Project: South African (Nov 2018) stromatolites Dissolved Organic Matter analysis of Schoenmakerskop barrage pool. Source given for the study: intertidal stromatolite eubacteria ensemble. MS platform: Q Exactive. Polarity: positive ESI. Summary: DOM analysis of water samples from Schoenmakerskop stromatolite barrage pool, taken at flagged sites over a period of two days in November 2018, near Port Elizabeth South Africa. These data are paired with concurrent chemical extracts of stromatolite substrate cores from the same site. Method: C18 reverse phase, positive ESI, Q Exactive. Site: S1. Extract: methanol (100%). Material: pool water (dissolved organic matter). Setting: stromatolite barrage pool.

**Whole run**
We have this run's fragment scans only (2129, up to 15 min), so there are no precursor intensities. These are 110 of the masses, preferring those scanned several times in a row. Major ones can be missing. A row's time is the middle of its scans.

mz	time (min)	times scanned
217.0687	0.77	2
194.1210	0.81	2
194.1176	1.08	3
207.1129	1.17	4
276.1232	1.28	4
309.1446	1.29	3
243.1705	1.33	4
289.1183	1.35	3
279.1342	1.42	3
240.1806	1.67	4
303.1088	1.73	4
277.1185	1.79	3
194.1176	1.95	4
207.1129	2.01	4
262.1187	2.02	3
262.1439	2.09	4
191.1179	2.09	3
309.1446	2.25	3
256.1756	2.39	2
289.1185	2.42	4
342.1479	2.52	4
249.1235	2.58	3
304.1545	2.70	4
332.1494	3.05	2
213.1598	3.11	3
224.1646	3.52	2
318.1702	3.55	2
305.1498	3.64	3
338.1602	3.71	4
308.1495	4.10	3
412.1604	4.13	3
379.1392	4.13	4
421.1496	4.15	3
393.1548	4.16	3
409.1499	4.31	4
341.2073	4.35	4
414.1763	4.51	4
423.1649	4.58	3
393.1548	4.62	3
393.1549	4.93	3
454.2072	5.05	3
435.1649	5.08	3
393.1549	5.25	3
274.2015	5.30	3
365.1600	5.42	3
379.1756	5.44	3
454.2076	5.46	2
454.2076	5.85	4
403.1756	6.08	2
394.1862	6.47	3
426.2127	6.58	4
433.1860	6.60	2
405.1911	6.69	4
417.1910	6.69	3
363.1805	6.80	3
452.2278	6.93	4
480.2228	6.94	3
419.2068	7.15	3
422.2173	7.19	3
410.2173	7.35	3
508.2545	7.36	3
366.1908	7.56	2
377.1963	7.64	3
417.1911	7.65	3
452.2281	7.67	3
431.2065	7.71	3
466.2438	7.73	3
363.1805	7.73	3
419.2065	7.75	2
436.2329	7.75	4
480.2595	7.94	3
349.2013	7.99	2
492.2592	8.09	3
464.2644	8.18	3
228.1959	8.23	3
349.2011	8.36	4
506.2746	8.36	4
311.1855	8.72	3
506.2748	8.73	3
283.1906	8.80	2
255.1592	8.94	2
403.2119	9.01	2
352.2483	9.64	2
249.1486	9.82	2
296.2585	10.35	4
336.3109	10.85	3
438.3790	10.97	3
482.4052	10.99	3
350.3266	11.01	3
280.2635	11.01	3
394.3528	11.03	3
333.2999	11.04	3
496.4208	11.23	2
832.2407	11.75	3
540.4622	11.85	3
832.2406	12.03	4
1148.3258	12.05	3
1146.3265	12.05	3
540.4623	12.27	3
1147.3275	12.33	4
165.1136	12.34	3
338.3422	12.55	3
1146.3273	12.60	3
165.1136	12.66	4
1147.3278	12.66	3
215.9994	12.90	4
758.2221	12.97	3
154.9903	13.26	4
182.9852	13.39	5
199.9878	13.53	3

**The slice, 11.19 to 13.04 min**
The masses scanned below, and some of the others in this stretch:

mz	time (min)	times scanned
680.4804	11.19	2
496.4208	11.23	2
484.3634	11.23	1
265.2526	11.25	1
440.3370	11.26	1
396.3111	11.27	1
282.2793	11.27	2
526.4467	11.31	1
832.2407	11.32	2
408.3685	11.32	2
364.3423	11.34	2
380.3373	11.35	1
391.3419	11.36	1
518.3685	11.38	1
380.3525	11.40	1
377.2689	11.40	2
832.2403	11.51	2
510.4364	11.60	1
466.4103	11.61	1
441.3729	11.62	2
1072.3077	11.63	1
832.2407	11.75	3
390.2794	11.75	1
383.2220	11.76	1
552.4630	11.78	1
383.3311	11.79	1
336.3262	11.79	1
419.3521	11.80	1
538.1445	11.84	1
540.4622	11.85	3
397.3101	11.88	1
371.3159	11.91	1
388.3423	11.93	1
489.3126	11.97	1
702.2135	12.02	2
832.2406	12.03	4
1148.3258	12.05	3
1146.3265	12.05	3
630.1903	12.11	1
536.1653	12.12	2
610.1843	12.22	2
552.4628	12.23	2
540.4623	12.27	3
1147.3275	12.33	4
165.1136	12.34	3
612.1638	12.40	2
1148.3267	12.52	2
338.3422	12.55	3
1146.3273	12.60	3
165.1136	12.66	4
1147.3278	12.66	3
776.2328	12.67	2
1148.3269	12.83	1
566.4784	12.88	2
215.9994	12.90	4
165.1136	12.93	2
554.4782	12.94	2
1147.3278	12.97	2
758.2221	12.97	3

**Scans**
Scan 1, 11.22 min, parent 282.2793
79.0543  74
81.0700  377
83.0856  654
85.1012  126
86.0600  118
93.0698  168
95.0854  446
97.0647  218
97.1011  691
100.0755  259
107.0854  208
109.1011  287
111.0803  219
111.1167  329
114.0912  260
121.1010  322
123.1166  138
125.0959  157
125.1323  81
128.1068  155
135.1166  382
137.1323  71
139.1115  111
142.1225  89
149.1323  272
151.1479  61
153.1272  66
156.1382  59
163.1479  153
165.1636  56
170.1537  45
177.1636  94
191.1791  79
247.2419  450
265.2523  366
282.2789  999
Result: The ion is C18H36NO+. Likely class: Fatty Acyls. May be an in-source fragment.
Annotated peaks:
- 79.0543 C6H7+
- 81.0700 C6H9+
- 83.0856 C6H11+
- 85.1012 C6H13+
- 86.0600 C4H8NO+
- 93.0698 C7H9+
- 95.0854 C7H11+
- 97.0647 C6H9O+
- 97.1011 C7H13+
- 100.0755 C5H10NO+
- 107.0854 C8H11+
- 109.1011 C8H13+
- 111.0803 C7H11O+
- 111.1167 C8H15+
- 114.0912 C6H12NO+
- 121.1010 C9H13+
- 123.1166 C9H15+
- 125.0959 C8H13O+
- 125.1323 C9H17+
- 128.1068 C7H14NO+
- 135.1166 C10H15+
- 137.1323 C10H17+
- 139.1115 C9H15O+
- 142.1225 C8H16NO+
- 149.1323 C11H17+
- 151.1479 C11H19+
- 153.1272 C10H17O+
- 156.1382 C9H18NO+
- 165.1636 C12H21+
- 170.1537 C10H20NO+
- 247.2419 C18H31+ (H2O + NH3 lost)
- 265.2523 C18H33O+ (NH3 lost)
- 282.2789 C18H36NO+ precursor

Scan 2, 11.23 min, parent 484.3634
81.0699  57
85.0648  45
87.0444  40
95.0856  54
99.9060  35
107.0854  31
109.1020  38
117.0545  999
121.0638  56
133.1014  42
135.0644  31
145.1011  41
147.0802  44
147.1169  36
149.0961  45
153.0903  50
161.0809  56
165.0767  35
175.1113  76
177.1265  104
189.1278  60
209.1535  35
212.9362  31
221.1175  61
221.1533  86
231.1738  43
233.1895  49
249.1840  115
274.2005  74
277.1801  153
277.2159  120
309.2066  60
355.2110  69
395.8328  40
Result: The ion is C27H50NO6+.
Annotated peaks:
- 81.0699 C6H9+
- 85.0648 C5H9O+
- 87.0444 C4H7O2+
- 95.0856 C7H11+
- 117.0545 C5H9O3+
- 121.0638 C8H9O+
- 133.1014 C10H13+
- 145.1011 C11H13+
- 147.0802 C10H11O+
- 149.0961 C10H13O+
- 153.0903 C9H13O2+
- 161.0809 C7H13O4+
- 175.1113 C12H15O+
- 177.1265 C12H17O+
- 189.1278 C13H17O+
- 221.1175 C13H17O3+
- 221.1533 C14H21O2+
- 231.1738 C16H23O+
- 233.1895 C16H25O+
- 249.1840 C16H25O2+
- 274.2005 C14H28NO4+
- 277.2159 C18H29O2+
- 309.2066 C18H29O4+
- 355.2110 C19H31O6+

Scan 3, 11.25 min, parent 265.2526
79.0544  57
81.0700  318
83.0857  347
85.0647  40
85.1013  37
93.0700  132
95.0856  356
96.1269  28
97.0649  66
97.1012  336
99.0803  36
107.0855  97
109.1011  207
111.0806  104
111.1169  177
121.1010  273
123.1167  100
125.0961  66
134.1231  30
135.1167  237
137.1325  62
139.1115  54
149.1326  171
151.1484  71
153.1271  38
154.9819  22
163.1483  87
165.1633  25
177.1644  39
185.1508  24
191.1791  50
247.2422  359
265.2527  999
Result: The ion is C18H33O+.
Annotated peaks:
- 79.0544 C6H7+
- 81.0700 C6H9+
- 83.0857 C6H11+
- 85.0647 C5H9O+
- 85.1013 C6H13+
- 93.0700 C7H9+
- 95.0856 C7H11+
- 97.0649 C6H9O+
- 97.1012 C7H13+
- 99.0803 C6H11O+
- 107.0855 C8H11+
- 109.1011 C8H13+
- 111.0806 C7H11O+
- 111.1169 C8H15+
- 121.1010 C9H13+
- 123.1167 C9H15+
- 125.0961 C8H13O+
- 135.1167 C10H15+
- 137.1325 C10H17+
- 139.1115 C9H15O+
- 149.1326 C11H17+
- 151.1484 C11H19+
- 153.1271 C10H17O+
- 163.1483 C12H19+
- 165.1633 C12H21+
- 177.1644 C13H21+ (C5H12O lost)
- 191.1791 C14H23+ (C4H10O lost)
- 247.2422 C18H31+ (H2O lost)
- 265.2527 C18H33O+ precursor

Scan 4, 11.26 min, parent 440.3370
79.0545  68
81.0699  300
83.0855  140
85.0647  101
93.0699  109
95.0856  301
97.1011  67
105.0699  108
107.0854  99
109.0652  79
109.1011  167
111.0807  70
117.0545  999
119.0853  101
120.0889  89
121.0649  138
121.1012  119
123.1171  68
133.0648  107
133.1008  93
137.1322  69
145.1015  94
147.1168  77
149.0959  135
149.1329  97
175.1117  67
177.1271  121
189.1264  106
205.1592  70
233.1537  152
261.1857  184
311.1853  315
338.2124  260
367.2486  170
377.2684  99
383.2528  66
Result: Ion C25H46NO5+, likely [M+NH4]+ of C25H42O5; structure open.
Annotated peaks:
- 79.0545 C6H7+
- 81.0699 C6H9+
- 83.0855 C6H11+
- 85.0647 C5H9O+
- 93.0699 C7H9+
- 95.0856 C7H11+
- 97.1011 C7H13+
- 105.0699 C8H9+
- 107.0854 C8H11+
- 109.0652 C7H9O+
- 109.1011 C8H13+
- 111.0807 C7H11O+
- 117.0545 C5H9O3+
- 119.0853 C9H11+
- 121.0649 C8H9O+
- 121.1012 C9H13+
- 123.1171 C9H15+
- 133.0648 C9H9O+
- 133.1008 C10H13+
- 137.1322 C10H17+
- 145.1015 C11H13+
- 147.1168 C11H15+
- 149.0959 C10H13O+
- 149.1329 C11H17+
- 175.1117 C12H15O+
- 177.1271 C12H17O+
- 189.1264 C13H17O+
- 205.1592 C14H21O+
- 233.1537 C15H21O2+
- 311.1853 C17H27O5+
- 367.2486 C21H35O5+ (C4H11N lost)
- 377.2684 C23H37O4+

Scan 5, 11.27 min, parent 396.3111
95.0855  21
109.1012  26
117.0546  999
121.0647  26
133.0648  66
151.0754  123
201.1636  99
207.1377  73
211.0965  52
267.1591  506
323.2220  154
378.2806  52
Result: The ion is C23H42NO4+.
Annotated peaks:
- 117.0546 C5H9O3+
- 133.0648 C9H9O+
- 151.0754 C9H11O2+
- 201.1636 C15H21+
- 207.1377 C13H19O2+
- 211.0965 C11H15O4+
- 267.1591 C15H23O4+
- 323.2220 C19H31O4+ (C4H11N lost)

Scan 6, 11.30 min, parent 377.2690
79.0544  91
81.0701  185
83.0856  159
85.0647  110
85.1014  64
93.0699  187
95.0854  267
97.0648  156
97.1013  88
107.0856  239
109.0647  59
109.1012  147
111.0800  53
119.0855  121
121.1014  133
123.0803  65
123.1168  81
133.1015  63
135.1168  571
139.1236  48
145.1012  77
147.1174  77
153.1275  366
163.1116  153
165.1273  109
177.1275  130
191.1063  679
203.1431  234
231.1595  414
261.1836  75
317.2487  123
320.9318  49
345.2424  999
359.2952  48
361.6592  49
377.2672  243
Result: The ion is C23H37O4+.
Annotated peaks:
- 79.0544 C6H7+
- 81.0701 C6H9+
- 83.0856 C6H11+
- 85.0647 C5H9O+
- 85.1014 C6H13+
- 93.0699 C7H9+
- 95.0854 C7H11+
- 97.0648 C6H9O+
- 97.1013 C7H13+
- 107.0856 C8H11+
- 109.0647 C7H9O+
- 109.1012 C8H13+
- 111.0800 C7H11O+
- 119.0855 C9H11+
- 121.1014 C9H13+
- 123.0803 C8H11O+
- 123.1168 C9H15+
- 133.1015 C10H13+
- 135.1168 C10H15+
- 145.1012 C11H13+
- 147.1174 C11H15+
- 153.1275 C10H17O+
- 163.1116 C11H15O+
- 165.1273 C11H17O+
- 177.1275 C12H17O+
- 191.1063 C12H15O2+
- 203.1431 C14H19O+
- 231.1595 C12H23O4+
- 345.2424 C22H33O3+ (CH4O lost)
- 377.2672 C23H37O4+ precursor

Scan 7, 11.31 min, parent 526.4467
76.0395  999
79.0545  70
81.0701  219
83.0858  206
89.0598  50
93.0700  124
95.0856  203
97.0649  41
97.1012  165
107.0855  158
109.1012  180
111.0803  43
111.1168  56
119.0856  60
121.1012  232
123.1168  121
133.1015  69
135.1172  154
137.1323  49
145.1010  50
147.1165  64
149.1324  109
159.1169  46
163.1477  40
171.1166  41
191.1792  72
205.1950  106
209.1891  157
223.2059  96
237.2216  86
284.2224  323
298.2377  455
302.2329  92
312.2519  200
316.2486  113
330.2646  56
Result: Ion C31H60NO5+, likely [M+H]+ of C31H59NO5; structure open.
Annotated peaks:
- 76.0395 C2H6NO2+
- 79.0545 C6H7+
- 81.0701 C6H9+
- 83.0858 C6H11+
- 93.0700 C7H9+
- 95.0856 C7H11+
- 97.0649 C6H9O+
- 97.1012 C7H13+
- 107.0855 C8H11+
- 109.1012 C8H13+
- 111.0803 C7H11O+
- 111.1168 C8H15+
- 119.0856 C9H11+
- 121.1012 C9H13+
- 123.1168 C9H15+
- 133.1015 C10H13+
- 135.1172 C10H15+
- 137.1323 C10H17+
- 145.1010 C11H13+
- 147.1165 C11H15+
- 149.1324 C11H17+
- 159.1169 C12H15+
- 171.1166 C13H15+
- 191.1792 C14H23+
- 205.1950 C15H25+
- 209.1891 C14H25O+
- 223.2059 C15H27O+
- 237.2216 C16H29O+
- 284.2224 C16H30NO3+
- 298.2377 C17H32NO3+
- 302.2329 C16H32NO4+
- 316.2486 C17H34NO4+
- 330.2646 C18H36NO4+

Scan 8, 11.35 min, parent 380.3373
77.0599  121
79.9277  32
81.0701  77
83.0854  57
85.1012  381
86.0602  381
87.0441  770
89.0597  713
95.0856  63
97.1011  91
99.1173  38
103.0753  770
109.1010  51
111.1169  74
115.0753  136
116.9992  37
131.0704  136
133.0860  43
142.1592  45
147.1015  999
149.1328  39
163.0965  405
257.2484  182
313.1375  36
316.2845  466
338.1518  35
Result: The ion is C20H46NO5+.
Annotated peaks:
- 77.0599 C3H9O2+
- 81.0701 C6H9+
- 83.0854 C6H11+
- 85.1012 C6H13+
- 87.0441 C4H7O2+
- 95.0856 C7H11+
- 97.1011 C7H13+
- 103.0753 C5H11O2+
- 109.1010 C8H13+
- 111.1169 C8H15+
- 115.0753 C6H11O2+
- 131.0704 C6H11O3+
- 147.1015 C7H15O3+
- 163.0965 C7H15O4+
- 316.2845 C18H38NO3+

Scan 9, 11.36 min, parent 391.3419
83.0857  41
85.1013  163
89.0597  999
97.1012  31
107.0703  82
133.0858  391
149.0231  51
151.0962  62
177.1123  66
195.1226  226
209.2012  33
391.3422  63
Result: The ion is C22H47O5+.
Annotated peaks:
- 83.0857 C6H11+
- 85.1013 C6H13+
- 107.0703 C4H11O3+
- 151.0962 C6H15O4+
- 195.1226 C8H19O5+
- 391.3422 C22H47O5+ precursor

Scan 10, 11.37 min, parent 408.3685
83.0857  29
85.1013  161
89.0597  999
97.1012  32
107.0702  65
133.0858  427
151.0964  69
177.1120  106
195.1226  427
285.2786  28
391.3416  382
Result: [M+NH4]+ of C22H46O5; a weak lead is 2-[2-[2-(2-tetradecoxyethoxy)ethoxy]ethoxy]ethanol, CCCCCCCCCCCCCCOCCOCCOCCOCCO or something close to it.
Annotated peaks:
- 85.1013 C6H13+
- 107.0702 C4H11O3+
- 151.0964 C6H15O4+
- 195.1226 C8H19O5+
- 391.3416 C22H47O5+ (NH3 lost)

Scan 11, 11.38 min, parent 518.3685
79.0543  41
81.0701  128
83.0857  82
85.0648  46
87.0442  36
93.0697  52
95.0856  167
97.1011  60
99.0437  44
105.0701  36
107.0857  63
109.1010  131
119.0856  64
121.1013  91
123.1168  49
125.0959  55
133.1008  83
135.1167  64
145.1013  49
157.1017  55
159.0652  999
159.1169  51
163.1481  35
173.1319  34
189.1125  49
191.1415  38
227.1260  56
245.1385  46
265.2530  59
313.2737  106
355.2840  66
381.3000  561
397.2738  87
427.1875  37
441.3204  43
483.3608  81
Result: Ion C27H52NO8+, likely [M+NH4]+ of C27H48O8; structure open.
Possible structures for C27H48O8 [M+NH4]+ (probability):
- 2,3-diacetyloxypropyl 12-acetyloxyoctadecanoate, CCCCCCC(CCCCCCCCCCC(=O)OCC(COC(C)=O)OC(C)=O)OC(C)=O, p=45%
- 1,3-diacetyloxypropan-2-yl 12-acetyloxyoctadecanoate, CCCCCCC(CCCCCCCCCCC(=O)OC(COC(C)=O)COC(C)=O)OC(C)=O, p=7%
- CCCCCCCC(CCCCCCCCCC(=O)OCC(COC(C)=O)OC(C)=O)OC(C)=O, p=6%
- 2,3-diacetyloxypropyl 9-acetyloxyoctadecanoate, CCCCCCCCCC(CCCCCCCC(=O)OCC(COC(C)=O)OC(C)=O)OC(C)=O, p=4%
- 1,3-diacetyloxypropan-2-yl 10-acetyloxyoctadecanoate, CCCCCCCCC(CCCCCCCCC(=O)OC(COC(C)=O)COC(C)=O)OC(C)=O, p=3%
- not listed, p=35%
Annotated peaks:
- 79.0543 C6H7+
- 81.0701 C6H9+
- 83.0857 C6H11+
- 85.0648 C5H9O+
- 93.0697 C7H9+
- 95.0856 C7H11+
- 97.1011 C7H13+
- 99.0437 C5H7O2+
- 107.0857 C8H11+
- 109.1010 C8H13+
- 119.0856 C9H11+
- 121.1013 C9H13+
- 123.1168 C9H15+
- 125.0959 C8H13O+
- 133.1008 C10H13+
- 135.1167 C10H15+
- 145.1013 C11H13+
- 157.1017 C12H13+
- 159.0652 C7H11O4+
- 159.1169 C12H15+
- 189.1125 C9H17O4+
- 245.1385 C12H21O5+
- 265.2530 C18H33O+
- 313.2737 C19H37O3+
- 355.2840 C21H39O4+
- 381.3000 C23H41O4+
- 441.3204 C25H45O6+ (C2H7NO2 lost)

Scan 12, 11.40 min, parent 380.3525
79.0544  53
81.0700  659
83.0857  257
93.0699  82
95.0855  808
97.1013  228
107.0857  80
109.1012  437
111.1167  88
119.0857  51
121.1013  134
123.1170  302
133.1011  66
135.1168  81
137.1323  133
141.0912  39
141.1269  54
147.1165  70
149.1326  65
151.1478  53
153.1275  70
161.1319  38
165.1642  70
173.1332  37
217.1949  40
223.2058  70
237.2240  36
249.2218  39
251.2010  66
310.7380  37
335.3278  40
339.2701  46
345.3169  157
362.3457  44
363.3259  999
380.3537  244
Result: Ion C24H46NO2+, likely [M+NH4]+ of C24H42O2; structure open.
Annotated peaks:
- 79.0544 C6H7+
- 81.0700 C6H9+
- 83.0857 C6H11+
- 93.0699 C7H9+
- 95.0855 C7H11+
- 97.1013 C7H13+
- 107.0857 C8H11+
- 109.1012 C8H13+
- 111.1167 C8H15+
- 119.0857 C9H11+
- 121.1013 C9H13+
- 123.1170 C9H15+
- 133.1011 C10H13+
- 135.1168 C10H15+
- 137.1323 C10H17+
- 141.1269 C9H17O+
- 147.1165 C11H15+
- 149.1326 C11H17+
- 151.1478 C11H19+
- 153.1275 C10H17O+
- 165.1642 C12H21+
- 223.2058 C15H27O+
- 251.2010 C16H27O2+
- 363.3259 C24H43O2+ (NH3 lost)
- 380.3537 C24H46NO2+ precursor

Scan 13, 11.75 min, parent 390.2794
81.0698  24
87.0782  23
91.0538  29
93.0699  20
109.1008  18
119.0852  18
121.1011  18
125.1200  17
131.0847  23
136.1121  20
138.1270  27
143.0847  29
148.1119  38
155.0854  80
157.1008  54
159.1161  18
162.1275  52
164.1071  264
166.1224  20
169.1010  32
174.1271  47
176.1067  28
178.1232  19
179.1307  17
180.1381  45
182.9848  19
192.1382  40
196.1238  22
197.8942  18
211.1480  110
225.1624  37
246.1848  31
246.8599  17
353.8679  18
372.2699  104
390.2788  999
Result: The ion is C27H36NO+.
Annotated peaks:
- 81.0698 C6H9+
- 91.0538 C7H7+
- 93.0699 C7H9+
- 109.1008 C8H13+
- 119.0852 C9H11+
- 121.1011 C9H13+
- 131.0847 C10H11+
- 136.1121 C9H14N+
- 138.1270 C9H16N+
- 143.0847 C11H11+
- 148.1119 C10H14N+
- 155.0854 C12H11+
- 157.1008 C12H13+
- 159.1161 C12H15+
- 162.1275 C11H16N+
- 164.1071 C10H14NO+
- 166.1224 C10H16NO+
- 169.1010 C13H13+
- 174.1271 C12H16N+
- 176.1067 C11H14NO+
- 178.1232 C11H16NO+
- 180.1381 C11H18NO+
- 192.1382 C12H18NO+
- 211.1480 C16H19+
- 246.1848 C16H24NO+
- 390.2788 C27H36NO+ precursor

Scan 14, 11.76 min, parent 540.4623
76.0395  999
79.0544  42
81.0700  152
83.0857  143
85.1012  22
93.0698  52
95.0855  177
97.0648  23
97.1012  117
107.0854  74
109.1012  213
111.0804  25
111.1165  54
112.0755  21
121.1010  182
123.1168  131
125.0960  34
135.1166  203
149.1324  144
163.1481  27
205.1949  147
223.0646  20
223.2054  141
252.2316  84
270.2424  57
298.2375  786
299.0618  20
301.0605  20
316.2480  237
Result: The ion is C32H62NO5+.
Annotated peaks:
- 76.0395 C2H6NO2+
- 79.0544 C6H7+
- 81.0700 C6H9+
- 83.0857 C6H11+
- 93.0698 C7H9+
- 95.0855 C7H11+
- 97.1012 C7H13+
- 107.0854 C8H11+
- 109.1012 C8H13+
- 111.1165 C8H15+
- 121.1010 C9H13+
- 123.1168 C9H15+
- 135.1166 C10H15+
- 149.1324 C11H17+
- 205.1949 C15H25+
- 223.2054 C15H27O+
- 252.2316 C16H30NO+
- 270.2424 C16H32NO2+
- 298.2375 C17H32NO3+
- 316.2480 C17H34NO4+

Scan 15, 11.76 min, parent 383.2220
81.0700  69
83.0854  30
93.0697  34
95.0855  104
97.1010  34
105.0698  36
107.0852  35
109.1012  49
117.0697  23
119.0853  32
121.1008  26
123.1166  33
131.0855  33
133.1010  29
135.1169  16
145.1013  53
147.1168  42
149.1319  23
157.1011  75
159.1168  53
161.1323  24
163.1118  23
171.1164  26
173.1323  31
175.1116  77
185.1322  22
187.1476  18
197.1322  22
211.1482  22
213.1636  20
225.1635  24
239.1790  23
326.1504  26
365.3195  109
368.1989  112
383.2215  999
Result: The ion is C24H31O4+.
Annotated peaks:
- 81.0700 C6H9+
- 83.0854 C6H11+
- 93.0697 C7H9+
- 95.0855 C7H11+
- 97.1010 C7H13+
- 105.0698 C8H9+
- 107.0852 C8H11+
- 109.1012 C8H13+
- 117.0697 C9H9+
- 119.0853 C9H11+
- 121.1008 C9H13+
- 123.1166 C9H15+
- 131.0855 C10H11+
- 133.1010 C10H13+
- 135.1169 C10H15+
- 145.1013 C11H13+
- 147.1168 C11H15+
- 149.1319 C11H17+
- 157.1011 C12H13+
- 159.1168 C12H15+
- 161.1323 C12H17+
- 163.1118 C11H15O+
- 171.1164 C13H15+
- 173.1323 C13H17+
- 175.1116 C12H15O+
- 185.1322 C14H17+
- 187.1476 C14H19+
- 197.1322 C15H17+
- 211.1482 C16H19+
- 213.1636 C16H21+
- 225.1635 C17H21+
- 239.1790 C18H23+
- 326.1504 C20H22O4+•
- 368.1989 C23H28O4+•
- 383.2215 C24H31O4+ precursor

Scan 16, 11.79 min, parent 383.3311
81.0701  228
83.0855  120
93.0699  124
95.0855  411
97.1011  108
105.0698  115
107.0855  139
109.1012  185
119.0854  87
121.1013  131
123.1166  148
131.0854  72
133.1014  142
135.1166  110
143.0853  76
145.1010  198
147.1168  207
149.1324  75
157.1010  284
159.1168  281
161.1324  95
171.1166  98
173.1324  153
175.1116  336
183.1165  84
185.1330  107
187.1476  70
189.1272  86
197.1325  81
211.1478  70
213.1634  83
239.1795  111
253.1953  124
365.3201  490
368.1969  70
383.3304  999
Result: The ion is C27H43O+.
Annotated peaks:
- 81.0701 C6H9+
- 83.0855 C6H11+
- 93.0699 C7H9+
- 95.0855 C7H11+
- 97.1011 C7H13+
- 105.0698 C8H9+
- 107.0855 C8H11+
- 109.1012 C8H13+
- 119.0854 C9H11+
- 121.1013 C9H13+
- 123.1166 C9H15+
- 131.0854 C10H11+
- 133.1014 C10H13+
- 135.1166 C10H15+
- 143.0853 C11H11+
- 145.1010 C11H13+
- 147.1168 C11H15+
- 149.1324 C11H17+
- 157.1010 C12H13+
- 159.1168 C12H15+
- 161.1324 C12H17+
- 171.1166 C13H15+
- 173.1324 C13H17+
- 175.1116 C12H15O+
- 183.1165 C14H15+
- 185.1330 C14H17+
- 187.1476 C14H19+
- 189.1272 C13H17O+
- 197.1325 C15H17+
- 211.1478 C16H19+
- 213.1634 C16H21+
- 239.1795 C18H23+
- 253.1953 C19H25+
- 365.3201 C27H41+ (H2O lost)
- 383.3304 C27H43O+ precursor

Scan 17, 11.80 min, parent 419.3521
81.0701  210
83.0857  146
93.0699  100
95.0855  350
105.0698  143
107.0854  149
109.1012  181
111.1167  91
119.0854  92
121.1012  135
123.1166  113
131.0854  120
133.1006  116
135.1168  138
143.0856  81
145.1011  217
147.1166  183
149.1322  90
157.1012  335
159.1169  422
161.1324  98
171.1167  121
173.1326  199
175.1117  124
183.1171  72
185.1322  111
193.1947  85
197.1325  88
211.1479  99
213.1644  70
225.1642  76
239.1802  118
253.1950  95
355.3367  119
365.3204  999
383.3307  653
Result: Ion C27H47O3+, likely [M+H]+ of C27H46O3; structure open.
Annotated peaks:
- 81.0701 C6H9+
- 83.0857 C6H11+
- 93.0699 C7H9+
- 95.0855 C7H11+
- 105.0698 C8H9+
- 107.0854 C8H11+
- 109.1012 C8H13+
- 111.1167 C8H15+
- 119.0854 C9H11+
- 121.1012 C9H13+
- 123.1166 C9H15+
- 131.0854 C10H11+
- 133.1006 C10H13+
- 135.1168 C10H15+
- 143.0856 C11H11+
- 145.1011 C11H13+
- 147.1166 C11H15+
- 149.1322 C11H17+
- 157.1012 C12H13+
- 159.1169 C12H15+
- 161.1324 C12H17+
- 171.1167 C13H15+
- 173.1326 C13H17+
- 175.1117 C12H15O+
- 183.1171 C14H15+
- 185.1322 C14H17+
- 193.1947 C14H25+
- 197.1325 C15H17+
- 211.1479 C16H19+
- 213.1644 C16H21+
- 225.1642 C17H21+
- 355.3367 C26H43+ (CH2O2 + H2O lost)
- 365.3204 C27H41+ (3 H2O lost)
- 383.3307 C27H43O+ (2 H2O lost)

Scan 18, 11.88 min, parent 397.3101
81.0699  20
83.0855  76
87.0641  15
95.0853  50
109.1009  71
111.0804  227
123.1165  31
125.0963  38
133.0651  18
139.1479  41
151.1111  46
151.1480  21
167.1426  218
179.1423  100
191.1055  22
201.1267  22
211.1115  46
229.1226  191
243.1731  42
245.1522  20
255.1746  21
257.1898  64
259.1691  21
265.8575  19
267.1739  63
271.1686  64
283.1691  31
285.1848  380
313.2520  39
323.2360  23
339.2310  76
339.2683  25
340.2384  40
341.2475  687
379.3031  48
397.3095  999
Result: Best ion formula, uncertain: C27H41O2+.
Annotated peaks:
- 83.0855 C6H11+
- 95.0853 C7H11+
- 109.1009 C8H13+
- 111.0804 C7H11O+
- 123.1165 C9H15+
- 125.0963 C8H13O+
- 139.1479 C10H19+
- 151.1111 C10H15O+
- 167.1426 C11H19O+
- 179.1423 C12H19O+
- 211.1115 C15H15O+
- 229.1226 C15H17O2+
- 257.1898 C18H25O+
- 267.1739 C19H23O+
- 271.1686 C18H23O2+
- 283.1691 C19H23O2+
- 285.1848 C19H25O2+
- 313.2520 C22H33O+ (C5H8O lost)
- 339.2310 C23H31O2+ (C4H10 lost)
- 341.2475 C23H33O2+ (C4H8 lost)
- 397.3095 C27H41O2+ precursor

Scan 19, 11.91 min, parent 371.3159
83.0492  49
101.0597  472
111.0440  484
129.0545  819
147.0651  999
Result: Neutral formula C22H42O4 ([M+H]+); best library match Di(2-ethylhexyl) adipate, SMILES CCCCC(CC)COC(=O)CCCCC(=O)OCC(CC)CCCC.
Annotated peaks:
- 101.0597 C5H9O2+
- 111.0440 C6H7O2+
- 129.0545 C6H9O3+
- 147.0651 C6H11O4+

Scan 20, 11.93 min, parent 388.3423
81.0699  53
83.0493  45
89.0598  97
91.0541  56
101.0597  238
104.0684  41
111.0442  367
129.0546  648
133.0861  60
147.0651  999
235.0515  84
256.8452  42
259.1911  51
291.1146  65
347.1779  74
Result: Elutes with scan 19, and together they fit one molecule, C22H42O4, as [M+H]+ there and [M+NH4]+ here. The ion is then C22H46NO4+.
Annotated peaks:
- 81.0699 C6H9+
- 83.0493 C5H7O+
- 91.0541 C7H7+
- 101.0597 C5H9O2+
- 111.0442 C6H7O2+
- 129.0546 C6H9O3+
- 147.0651 C6H11O4+
- 259.1911 C14H27O4+

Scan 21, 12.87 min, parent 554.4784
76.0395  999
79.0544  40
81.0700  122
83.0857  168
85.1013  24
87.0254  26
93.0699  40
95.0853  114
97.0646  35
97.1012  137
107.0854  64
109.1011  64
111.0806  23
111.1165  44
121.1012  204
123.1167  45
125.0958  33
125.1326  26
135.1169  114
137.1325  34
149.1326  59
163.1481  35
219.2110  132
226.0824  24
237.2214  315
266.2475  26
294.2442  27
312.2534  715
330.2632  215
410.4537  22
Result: The ion is C33H64NO5+.
Annotated peaks:
- 76.0395 C2H6NO2+
- 79.0544 C6H7+
- 81.0700 C6H9+
- 83.0857 C6H11+
- 95.0853 C7H11+
- 97.1012 C7H13+
- 107.0854 C8H11+
- 109.1011 C8H13+
- 111.1165 C8H15+
- 121.1012 C9H13+
- 123.1167 C9H15+
- 135.1169 C10H15+
- 149.1326 C11H17+
- 219.2110 C16H27+
- 237.2214 C16H29O+
- 312.2534 C18H34NO3+
- 330.2632 C18H36NO4+

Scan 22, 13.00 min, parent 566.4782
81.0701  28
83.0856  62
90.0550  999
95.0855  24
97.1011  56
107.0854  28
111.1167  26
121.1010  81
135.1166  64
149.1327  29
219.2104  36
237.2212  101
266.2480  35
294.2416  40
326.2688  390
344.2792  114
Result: The ion is C34H64NO5+. Likely class: Carboxylic acids and derivatives.
Annotated peaks:
- 83.0856 C6H11+
- 90.0550 C3H8NO2+
- 97.1011 C7H13+
- 121.1010 C9H13+
- 135.1166 C10H15+
- 237.2212 C16H29O+
- 326.2688 C19H36NO3+
- 344.2792 C19H38NO4+

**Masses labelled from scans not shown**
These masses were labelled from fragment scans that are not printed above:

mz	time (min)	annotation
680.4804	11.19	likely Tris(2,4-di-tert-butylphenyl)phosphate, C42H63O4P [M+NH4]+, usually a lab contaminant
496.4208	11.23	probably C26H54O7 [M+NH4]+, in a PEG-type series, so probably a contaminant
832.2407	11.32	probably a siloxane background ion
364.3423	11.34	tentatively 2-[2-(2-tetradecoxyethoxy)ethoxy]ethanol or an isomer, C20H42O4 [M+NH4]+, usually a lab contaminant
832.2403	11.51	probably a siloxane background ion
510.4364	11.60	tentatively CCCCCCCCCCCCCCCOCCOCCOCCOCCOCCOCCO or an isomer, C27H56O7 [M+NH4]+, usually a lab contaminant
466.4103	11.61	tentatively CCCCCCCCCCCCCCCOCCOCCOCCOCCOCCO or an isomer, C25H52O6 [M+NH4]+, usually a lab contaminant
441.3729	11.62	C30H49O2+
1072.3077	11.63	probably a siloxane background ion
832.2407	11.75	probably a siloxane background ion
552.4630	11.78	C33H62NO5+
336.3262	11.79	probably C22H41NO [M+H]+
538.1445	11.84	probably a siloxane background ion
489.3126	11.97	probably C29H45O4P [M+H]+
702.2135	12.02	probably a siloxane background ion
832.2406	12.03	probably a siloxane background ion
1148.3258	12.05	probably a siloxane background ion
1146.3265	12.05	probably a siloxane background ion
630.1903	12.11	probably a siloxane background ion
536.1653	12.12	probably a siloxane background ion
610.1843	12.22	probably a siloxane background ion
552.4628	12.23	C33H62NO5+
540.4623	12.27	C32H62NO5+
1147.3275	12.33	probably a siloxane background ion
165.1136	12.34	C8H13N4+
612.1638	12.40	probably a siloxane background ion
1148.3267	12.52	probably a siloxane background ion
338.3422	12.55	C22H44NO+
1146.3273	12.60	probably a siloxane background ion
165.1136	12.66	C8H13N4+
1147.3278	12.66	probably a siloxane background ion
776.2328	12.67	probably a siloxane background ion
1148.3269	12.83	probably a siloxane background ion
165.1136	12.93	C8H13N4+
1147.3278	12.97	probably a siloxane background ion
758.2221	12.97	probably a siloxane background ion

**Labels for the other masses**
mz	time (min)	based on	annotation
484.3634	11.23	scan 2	C27H50NO6+
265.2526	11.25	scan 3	C18H33O+
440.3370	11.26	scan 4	probably C25H42O5 [M+NH4]+
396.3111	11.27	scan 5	C23H42NO4+
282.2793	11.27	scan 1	C18H36NO+
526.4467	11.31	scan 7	probably C31H59NO5 [M+H]+
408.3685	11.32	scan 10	tentatively 2-[2-[2-(2-tetradecoxyethoxy)ethoxy]ethoxy]ethanol or an isomer, C22H46O5 [M+NH4]+, usually a lab contaminant
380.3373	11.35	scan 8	C20H46NO5+, in a PEG-type series, so probably a contaminant
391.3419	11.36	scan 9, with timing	probably [M+H]+ of the molecule that gives 408.3685 (C22H46O5), usually a lab contaminant
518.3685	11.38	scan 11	probably C27H48O8 [M+NH4]+
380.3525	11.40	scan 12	probably C24H42O2 [M+NH4]+
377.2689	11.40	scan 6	C23H37O4+
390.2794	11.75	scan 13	C27H36NO+
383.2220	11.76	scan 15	C24H31O4+
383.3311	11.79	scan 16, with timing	probably [M+H-2H2O]+ of the molecule that gives 419.3521 (C27H46O3)
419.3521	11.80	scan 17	probably C27H46O3 [M+H]+
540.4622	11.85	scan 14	C32H62NO5+
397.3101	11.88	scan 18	tentatively C27H41O2+
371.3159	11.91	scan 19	putatively Di(2-ethylhexyl) adipate, C22H42O4 [M+H]+, usually a lab contaminant
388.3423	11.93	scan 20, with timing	probably [M+NH4]+ of the molecule that gives 371.3159 (putatively Di(2-ethylhexyl) adipate), usually a lab contaminant
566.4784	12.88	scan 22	C34H64NO5+
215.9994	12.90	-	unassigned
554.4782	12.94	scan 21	C33H64NO5+

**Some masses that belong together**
- At 11.32 min, 2 masses probably come from one molecule, tentatively 2-[2-[2-(2-tetradecoxyethoxy)ethoxy]ethoxy]ethanol or an isomer (C22H46O5), usually a lab contaminant: 408.3685 [M+NH4]+ and 391.3419 [M+H]+.
- At 11.80 min, 2 masses probably come from one molecule, C27H46O3: 419.3521 [M+H]+ and 383.3311 [M+H-2H2O]+.
- At 11.91 min, 2 masses probably come from one molecule, putatively Di(2-ethylhexyl) adipate (C22H42O4), usually a lab contaminant: 371.3159 [M+H]+ and 388.3423 [M+NH4]+.